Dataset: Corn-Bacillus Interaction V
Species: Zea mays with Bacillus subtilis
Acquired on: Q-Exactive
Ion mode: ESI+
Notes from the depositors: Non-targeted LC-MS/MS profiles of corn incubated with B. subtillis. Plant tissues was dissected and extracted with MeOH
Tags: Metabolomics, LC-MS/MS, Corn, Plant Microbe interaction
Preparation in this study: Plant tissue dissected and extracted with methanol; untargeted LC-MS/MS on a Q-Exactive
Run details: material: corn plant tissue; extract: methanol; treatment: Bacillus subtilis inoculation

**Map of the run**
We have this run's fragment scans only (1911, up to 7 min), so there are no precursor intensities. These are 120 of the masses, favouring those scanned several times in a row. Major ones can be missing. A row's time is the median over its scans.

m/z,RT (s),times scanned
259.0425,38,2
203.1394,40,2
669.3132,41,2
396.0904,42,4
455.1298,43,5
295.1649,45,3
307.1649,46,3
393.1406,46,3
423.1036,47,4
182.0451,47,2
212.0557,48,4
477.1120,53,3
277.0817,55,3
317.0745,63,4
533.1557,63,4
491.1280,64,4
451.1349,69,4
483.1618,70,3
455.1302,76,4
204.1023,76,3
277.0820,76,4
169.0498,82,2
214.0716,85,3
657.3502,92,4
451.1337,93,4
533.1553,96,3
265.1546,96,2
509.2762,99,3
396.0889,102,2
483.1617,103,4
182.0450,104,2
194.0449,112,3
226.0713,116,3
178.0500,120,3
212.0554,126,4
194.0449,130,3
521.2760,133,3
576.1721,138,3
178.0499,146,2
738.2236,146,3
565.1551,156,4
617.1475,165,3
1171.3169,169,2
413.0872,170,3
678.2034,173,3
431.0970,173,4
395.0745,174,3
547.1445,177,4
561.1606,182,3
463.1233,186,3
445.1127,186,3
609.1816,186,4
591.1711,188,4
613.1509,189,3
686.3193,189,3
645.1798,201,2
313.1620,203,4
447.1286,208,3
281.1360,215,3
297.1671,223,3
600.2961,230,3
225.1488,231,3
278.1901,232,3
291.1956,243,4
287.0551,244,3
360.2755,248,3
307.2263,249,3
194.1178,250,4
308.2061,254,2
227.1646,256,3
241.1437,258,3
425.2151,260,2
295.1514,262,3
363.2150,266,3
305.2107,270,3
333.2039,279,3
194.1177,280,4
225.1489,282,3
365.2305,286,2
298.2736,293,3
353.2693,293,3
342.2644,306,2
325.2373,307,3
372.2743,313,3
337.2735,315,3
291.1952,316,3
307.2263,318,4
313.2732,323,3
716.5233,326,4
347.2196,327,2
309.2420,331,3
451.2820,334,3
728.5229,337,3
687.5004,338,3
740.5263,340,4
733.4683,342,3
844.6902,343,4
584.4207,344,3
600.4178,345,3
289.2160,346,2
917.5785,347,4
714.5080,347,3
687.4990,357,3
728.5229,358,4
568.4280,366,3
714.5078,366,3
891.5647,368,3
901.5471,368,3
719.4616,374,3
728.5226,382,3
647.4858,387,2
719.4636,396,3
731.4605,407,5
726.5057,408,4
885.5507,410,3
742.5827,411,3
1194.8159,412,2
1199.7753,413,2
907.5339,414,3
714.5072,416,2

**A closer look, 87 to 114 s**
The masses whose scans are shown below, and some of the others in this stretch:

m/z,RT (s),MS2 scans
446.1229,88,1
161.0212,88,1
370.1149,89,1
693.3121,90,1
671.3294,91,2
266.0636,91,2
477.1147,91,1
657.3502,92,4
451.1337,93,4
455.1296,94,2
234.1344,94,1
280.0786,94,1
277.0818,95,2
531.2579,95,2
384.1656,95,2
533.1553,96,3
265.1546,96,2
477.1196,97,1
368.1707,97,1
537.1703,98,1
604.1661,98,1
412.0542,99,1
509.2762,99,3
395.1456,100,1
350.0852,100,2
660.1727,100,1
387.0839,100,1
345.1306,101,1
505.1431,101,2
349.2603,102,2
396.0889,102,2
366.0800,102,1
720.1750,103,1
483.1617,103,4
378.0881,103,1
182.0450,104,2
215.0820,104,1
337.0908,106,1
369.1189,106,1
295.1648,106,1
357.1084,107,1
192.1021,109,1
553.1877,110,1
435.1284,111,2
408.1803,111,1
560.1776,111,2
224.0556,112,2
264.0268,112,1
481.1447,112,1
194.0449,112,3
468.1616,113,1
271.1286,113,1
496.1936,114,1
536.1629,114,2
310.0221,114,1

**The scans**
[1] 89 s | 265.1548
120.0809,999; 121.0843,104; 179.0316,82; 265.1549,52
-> Likely Phenylalanylvaline, CC(C)C(NC(=O)C(N)Cc1ccccc1)C(=O)O or a close isomer (C14H20N2O3, [M+H]+). (p = 0.80) Class: Carboxylic acids and derivatives.

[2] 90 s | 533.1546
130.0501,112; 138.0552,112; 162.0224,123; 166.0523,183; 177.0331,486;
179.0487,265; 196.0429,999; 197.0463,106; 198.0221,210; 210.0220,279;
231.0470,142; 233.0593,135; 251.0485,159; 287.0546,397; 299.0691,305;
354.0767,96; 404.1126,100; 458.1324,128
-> Likely formula C20H28N4O11S ([M+H]+, ion C20H29N4O11S+). (p = 0.79) Class: Carboxylic acids and derivatives.

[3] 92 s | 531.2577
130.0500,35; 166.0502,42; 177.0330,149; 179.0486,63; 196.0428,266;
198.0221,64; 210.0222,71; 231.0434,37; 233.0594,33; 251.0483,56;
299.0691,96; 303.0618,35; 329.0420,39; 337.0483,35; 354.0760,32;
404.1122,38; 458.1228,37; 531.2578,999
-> Likely formula C28H36N4O5 ([M+Na]+, ion C28H36N4NaO5+). Another ion of the same compound would help confirm this. (p = 0.90)

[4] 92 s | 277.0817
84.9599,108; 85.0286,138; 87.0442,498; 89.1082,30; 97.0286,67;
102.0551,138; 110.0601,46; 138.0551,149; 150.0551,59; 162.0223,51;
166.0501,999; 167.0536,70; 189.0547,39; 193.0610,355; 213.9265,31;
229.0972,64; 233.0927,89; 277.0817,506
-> Formula candidates: C13H13N2O5+, score 0.70. Top candidate: [M+H]+ of C13H12N2O5. If C13H13N2O5+: fragment formulas: 166.0501 C8H8NO3+, 87.0442 C4H7O2+. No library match.

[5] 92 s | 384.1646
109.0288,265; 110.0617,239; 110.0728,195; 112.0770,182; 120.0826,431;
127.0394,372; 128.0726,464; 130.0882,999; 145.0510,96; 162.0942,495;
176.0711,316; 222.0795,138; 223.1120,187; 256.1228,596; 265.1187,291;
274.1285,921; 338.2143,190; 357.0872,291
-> Small ions: 145.0510 C7H5N4+, 127.0394 C6H7O3+, 109.0288 C6H5O2+. No confident formula. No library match.

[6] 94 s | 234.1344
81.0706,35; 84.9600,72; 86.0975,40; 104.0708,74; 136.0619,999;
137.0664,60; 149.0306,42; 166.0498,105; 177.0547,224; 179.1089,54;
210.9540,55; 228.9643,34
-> Small ions: 136.0619 C5H6N5+, 104.0708 C4H10NO2+. No confident formula. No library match.

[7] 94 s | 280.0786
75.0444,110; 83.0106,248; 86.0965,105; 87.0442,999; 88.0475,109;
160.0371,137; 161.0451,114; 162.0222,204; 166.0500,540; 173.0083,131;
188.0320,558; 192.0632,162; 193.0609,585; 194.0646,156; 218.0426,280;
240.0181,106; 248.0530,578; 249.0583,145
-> Losses from the precursor: CH4O to 248.0530. Small ions: 87.0442 C4H7O2+, 86.0965 C5H12N+, 75.0444 C3H7O2+. No confident formula. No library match.

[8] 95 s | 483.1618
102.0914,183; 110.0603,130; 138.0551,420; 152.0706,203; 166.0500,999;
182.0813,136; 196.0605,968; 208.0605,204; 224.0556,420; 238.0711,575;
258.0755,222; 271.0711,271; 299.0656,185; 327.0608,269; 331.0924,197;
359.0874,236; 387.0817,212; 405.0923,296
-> Small ions: 152.0706 C8H10NO2+, 138.0551 C7H8NO2+, 110.0603 C6H8NO+, 102.0914 C5H12NO+. Formula candidates: C22H31N2O6S2+, score 0.30. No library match.

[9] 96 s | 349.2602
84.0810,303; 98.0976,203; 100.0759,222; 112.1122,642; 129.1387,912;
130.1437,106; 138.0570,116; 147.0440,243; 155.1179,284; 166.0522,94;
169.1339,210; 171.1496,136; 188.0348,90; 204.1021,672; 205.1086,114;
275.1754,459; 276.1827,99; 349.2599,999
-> Assigned ions: 204.1021 C12H14NO2+, 129.1387 C7H17N2+, 112.1122 C7H14N+. Tentative composition C19H33N4O2+. (p = 0.61).
Possible structures for C19H32N4O2 [M+H]+ (probability):
8-(4-hydroxyphenyl)-1,5,9,13-tetrazacycloheptadecan-6-one, OC1=NCCCNCCCCNCCCNC(c2ccc(O)cc2)C1 (in silico) 9%
8-(3-hydroxyphenyl)-1,5,9,13-tetrazacycloheptadecan-6-one, O=C1CC(c2cccc(O)c2)NCCCNCCCCNCCCN1 4%
NCCCNCCCCNCCCNC(=O)C=Cc1ccc(O)cc1 (in silico) 3%
none of these 84%

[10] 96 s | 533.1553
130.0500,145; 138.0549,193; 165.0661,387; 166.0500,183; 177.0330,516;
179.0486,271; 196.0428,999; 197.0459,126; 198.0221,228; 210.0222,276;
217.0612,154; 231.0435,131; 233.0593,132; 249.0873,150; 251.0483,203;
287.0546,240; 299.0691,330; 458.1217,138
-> Likely formula C20H28N4O11S ([M+H]+, ion C20H29N4O11S+). (p = 0.78) Class: Carboxylic acids and derivatives.

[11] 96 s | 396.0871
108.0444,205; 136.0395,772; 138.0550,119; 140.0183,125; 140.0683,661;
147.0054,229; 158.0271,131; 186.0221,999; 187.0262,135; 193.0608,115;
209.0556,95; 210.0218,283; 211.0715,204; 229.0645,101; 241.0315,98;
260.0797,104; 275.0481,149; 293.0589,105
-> Small ions: 138.0550 C7H8NO2+, 108.0444 C6H6NO+. No confident formula. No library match.

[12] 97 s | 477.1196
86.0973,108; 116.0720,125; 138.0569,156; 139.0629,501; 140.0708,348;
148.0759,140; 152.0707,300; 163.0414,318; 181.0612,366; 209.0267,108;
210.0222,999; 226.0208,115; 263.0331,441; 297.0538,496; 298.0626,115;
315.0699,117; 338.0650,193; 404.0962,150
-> Tentative composition C18H25N2O11S+. This scan alone may not settle the call. (p = 0.64)

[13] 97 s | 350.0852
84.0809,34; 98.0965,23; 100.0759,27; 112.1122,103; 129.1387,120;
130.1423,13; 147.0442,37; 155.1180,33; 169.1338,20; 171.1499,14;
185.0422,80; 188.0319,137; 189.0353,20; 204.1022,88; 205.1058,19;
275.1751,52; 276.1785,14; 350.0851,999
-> Losses from the precursor: C6H10O5 to 188.0319. Tentative composition C14H17NNaO8+. (p = 0.63).
Possible structures for C14H17NO8 [M+Na]+ (probability):
HBOA + O-Hex, O=C1Nc2ccccc2OC1OC1OC(CO)C(O)C(O)C1O 19%
O=C1Oc2ccccc2NC1OC1OC(CO)C(O)C(O)C1O 6%
none of these 75%

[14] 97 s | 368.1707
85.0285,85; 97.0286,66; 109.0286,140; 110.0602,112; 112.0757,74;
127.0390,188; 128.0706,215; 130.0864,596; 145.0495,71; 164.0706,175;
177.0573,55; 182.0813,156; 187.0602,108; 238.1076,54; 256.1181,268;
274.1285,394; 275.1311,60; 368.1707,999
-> Tentative composition C18H26NO7+. This scan alone may not settle the call. (p = 0.68)

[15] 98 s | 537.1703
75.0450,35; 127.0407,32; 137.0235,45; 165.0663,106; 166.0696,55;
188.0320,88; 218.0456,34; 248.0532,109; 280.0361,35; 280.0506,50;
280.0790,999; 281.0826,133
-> Tentative composition C22H30N2NaO12+. (p = 0.83)

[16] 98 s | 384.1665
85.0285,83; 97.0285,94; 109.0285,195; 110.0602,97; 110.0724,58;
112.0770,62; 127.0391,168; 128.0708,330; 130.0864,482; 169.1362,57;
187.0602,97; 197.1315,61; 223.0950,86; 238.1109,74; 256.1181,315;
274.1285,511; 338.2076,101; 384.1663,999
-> Tentative composition C18H26NO8+. (p = 0.63)

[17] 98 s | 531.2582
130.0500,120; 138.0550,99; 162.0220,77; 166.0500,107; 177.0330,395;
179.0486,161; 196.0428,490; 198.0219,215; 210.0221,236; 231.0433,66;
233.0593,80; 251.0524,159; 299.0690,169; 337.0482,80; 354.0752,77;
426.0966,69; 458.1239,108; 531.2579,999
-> Likely formula C28H36N4O5 ([M+Na]+, ion C28H36N4NaO5+). Another ion of the same compound would help confirm this. (p = 0.92)

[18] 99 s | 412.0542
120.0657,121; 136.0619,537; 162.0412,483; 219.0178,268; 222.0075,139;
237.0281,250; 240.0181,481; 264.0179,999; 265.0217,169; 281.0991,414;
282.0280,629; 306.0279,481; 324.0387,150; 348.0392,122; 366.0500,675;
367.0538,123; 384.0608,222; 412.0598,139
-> Losses from the precursor: CO to 384.0608, CH2O2 to 366.0500, CH2O2 + H2O to 348.0392. Small ions: 162.0412 C6H4N5O+, 136.0619 C5H6N5+, 120.0657 C4H10NO3+. No confident formula. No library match.

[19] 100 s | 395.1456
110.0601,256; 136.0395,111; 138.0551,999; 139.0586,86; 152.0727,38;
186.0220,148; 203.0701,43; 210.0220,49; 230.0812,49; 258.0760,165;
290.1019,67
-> Small ions: 138.0551 C7H8NO2+, 110.0601 C6H8NO+. No confident formula. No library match.

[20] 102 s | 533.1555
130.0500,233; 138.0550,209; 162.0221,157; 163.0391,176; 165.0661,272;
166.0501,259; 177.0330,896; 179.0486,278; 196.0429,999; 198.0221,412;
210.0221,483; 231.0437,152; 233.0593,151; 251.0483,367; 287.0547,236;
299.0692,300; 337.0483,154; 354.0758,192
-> Fragments: 210.0221 C9H8NO3S+, 196.0429 C9H10NO2S+. Likely formula C20H28N4O11S ([M+H]+, ion C20H29N4O11S+). (p = 0.80) Class: Carboxylic acids and derivatives.

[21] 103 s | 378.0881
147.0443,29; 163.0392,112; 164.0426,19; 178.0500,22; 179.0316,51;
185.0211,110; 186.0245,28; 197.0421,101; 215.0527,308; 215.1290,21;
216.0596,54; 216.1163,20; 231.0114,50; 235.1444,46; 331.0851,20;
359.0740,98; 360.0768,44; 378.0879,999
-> [M+Na]+ of C16H18O9; best candidate, uncertain: Chlorogenic Acid, O=C(C=Cc1ccc(O)c(O)c1)OC1CC(O)(C(=O)O)CC(O)C1O. The selected precursor is its M+1 isotope peak. (p = 0.50)

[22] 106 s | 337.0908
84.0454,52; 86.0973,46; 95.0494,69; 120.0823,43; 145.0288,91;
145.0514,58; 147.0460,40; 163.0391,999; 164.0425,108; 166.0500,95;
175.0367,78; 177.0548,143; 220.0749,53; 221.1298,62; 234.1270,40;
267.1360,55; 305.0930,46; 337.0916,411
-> Tentative composition C14H18NaO8+. This scan alone may not settle the call. (p = 0.73)

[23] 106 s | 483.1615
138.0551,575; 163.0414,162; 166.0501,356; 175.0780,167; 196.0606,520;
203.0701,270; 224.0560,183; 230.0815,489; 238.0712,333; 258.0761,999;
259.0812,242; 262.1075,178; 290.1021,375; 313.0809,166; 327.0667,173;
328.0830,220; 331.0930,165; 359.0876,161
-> Assigned product ions: 258.0761 C14H12NO4+, 196.0606 C9H10NO4+, 138.0551 C7H8NO2+. Tentative composition C21H27N2O11+. (p = 0.62)

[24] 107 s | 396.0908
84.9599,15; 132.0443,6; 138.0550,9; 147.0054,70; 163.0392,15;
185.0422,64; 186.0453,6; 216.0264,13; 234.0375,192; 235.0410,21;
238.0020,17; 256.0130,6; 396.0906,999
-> Losses from the precursor: C6H10O5 to 234.0375. Likely DIMBOA + O-Hex, COc1ccc2c(c1)OC(OC1OC(CO)C(O)C(O)C1O)C(=O)N2O or a close isomer (C15H19NO10, [M+Na]+). (p = 0.71)

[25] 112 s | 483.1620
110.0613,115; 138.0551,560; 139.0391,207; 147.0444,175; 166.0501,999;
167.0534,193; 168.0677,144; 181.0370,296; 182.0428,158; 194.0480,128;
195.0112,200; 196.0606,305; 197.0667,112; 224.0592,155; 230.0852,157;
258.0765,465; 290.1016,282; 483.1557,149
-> Likely calcium adduct ion: CaC15H31N4O11+. (p = 0.51)

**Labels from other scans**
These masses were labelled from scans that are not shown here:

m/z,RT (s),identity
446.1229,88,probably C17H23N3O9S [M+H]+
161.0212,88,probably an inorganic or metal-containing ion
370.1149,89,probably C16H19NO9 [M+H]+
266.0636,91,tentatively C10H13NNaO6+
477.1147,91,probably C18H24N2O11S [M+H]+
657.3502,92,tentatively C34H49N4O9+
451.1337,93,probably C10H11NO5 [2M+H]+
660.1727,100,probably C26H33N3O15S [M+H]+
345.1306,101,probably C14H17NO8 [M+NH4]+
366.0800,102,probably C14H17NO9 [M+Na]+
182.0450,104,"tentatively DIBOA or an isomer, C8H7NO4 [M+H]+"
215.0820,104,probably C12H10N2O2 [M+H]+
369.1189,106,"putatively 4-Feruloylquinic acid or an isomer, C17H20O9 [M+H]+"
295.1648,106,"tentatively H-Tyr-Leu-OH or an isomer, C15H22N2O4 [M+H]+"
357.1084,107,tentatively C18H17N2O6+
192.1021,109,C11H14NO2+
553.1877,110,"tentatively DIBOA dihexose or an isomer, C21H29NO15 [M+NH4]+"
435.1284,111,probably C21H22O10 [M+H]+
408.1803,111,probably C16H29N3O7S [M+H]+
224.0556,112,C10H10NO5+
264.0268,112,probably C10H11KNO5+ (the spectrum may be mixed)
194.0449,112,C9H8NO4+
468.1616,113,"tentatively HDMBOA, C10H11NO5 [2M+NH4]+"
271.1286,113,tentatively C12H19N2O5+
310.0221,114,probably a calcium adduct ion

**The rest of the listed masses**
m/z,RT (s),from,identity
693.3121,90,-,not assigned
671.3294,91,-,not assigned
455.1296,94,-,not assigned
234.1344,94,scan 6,not assigned
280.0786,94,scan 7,not assigned
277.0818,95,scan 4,not assigned
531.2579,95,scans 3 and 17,probably C28H36N4O5 [M+Na]+
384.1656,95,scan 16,tentatively C18H26NO8+
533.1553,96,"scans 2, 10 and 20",probably C20H28N4O11S [M+H]+
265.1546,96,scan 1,"likely Phenylalanylvaline or an isomer, C14H20N2O3 [M+H]+"
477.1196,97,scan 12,tentatively C18H25N2O11S+
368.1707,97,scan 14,tentatively C18H26NO7+
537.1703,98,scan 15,tentatively C22H30N2NaO12+
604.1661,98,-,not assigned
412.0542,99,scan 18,not assigned
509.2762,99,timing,probably [M+H]+ of the molecule that gives 531.2579 (C28H36N4O5)
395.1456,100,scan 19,not assigned
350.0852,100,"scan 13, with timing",probably [M+Na]+ of the molecule that gives 345.1306 (C14H17NO8)
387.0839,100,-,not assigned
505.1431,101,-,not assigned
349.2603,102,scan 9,tentatively C19H33N4O2+
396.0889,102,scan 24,"likely DIMBOA + O-Hex or an isomer, C15H19NO10 [M+Na]+"
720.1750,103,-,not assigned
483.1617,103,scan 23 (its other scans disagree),tentatively C21H27N2O11+
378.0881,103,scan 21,perhaps an isotope peak of C16H18NaO9+
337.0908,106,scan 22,tentatively C14H18NaO8+
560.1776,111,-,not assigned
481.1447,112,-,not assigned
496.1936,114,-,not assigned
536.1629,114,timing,probably [M+H]+ of the molecule that gives 553.1877 (tentatively DIBOA dihexose or an isomer)

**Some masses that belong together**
- At 95 s, 2 masses probably come from one molecule, C28H36N4O5: 531.2579 [M+Na]+ and 509.2762 [M+H]+.
- At 101 s, 2 masses probably come from one molecule, C14H17NO8: 345.1306 [M+NH4]+ and 350.0852 [M+Na]+.
- At 110 s, 2 masses probably come from one molecule, tentatively DIBOA dihexose or an isomer (C21H29NO15): 553.1877 [M+NH4]+ and 536.1629 [M+H]+.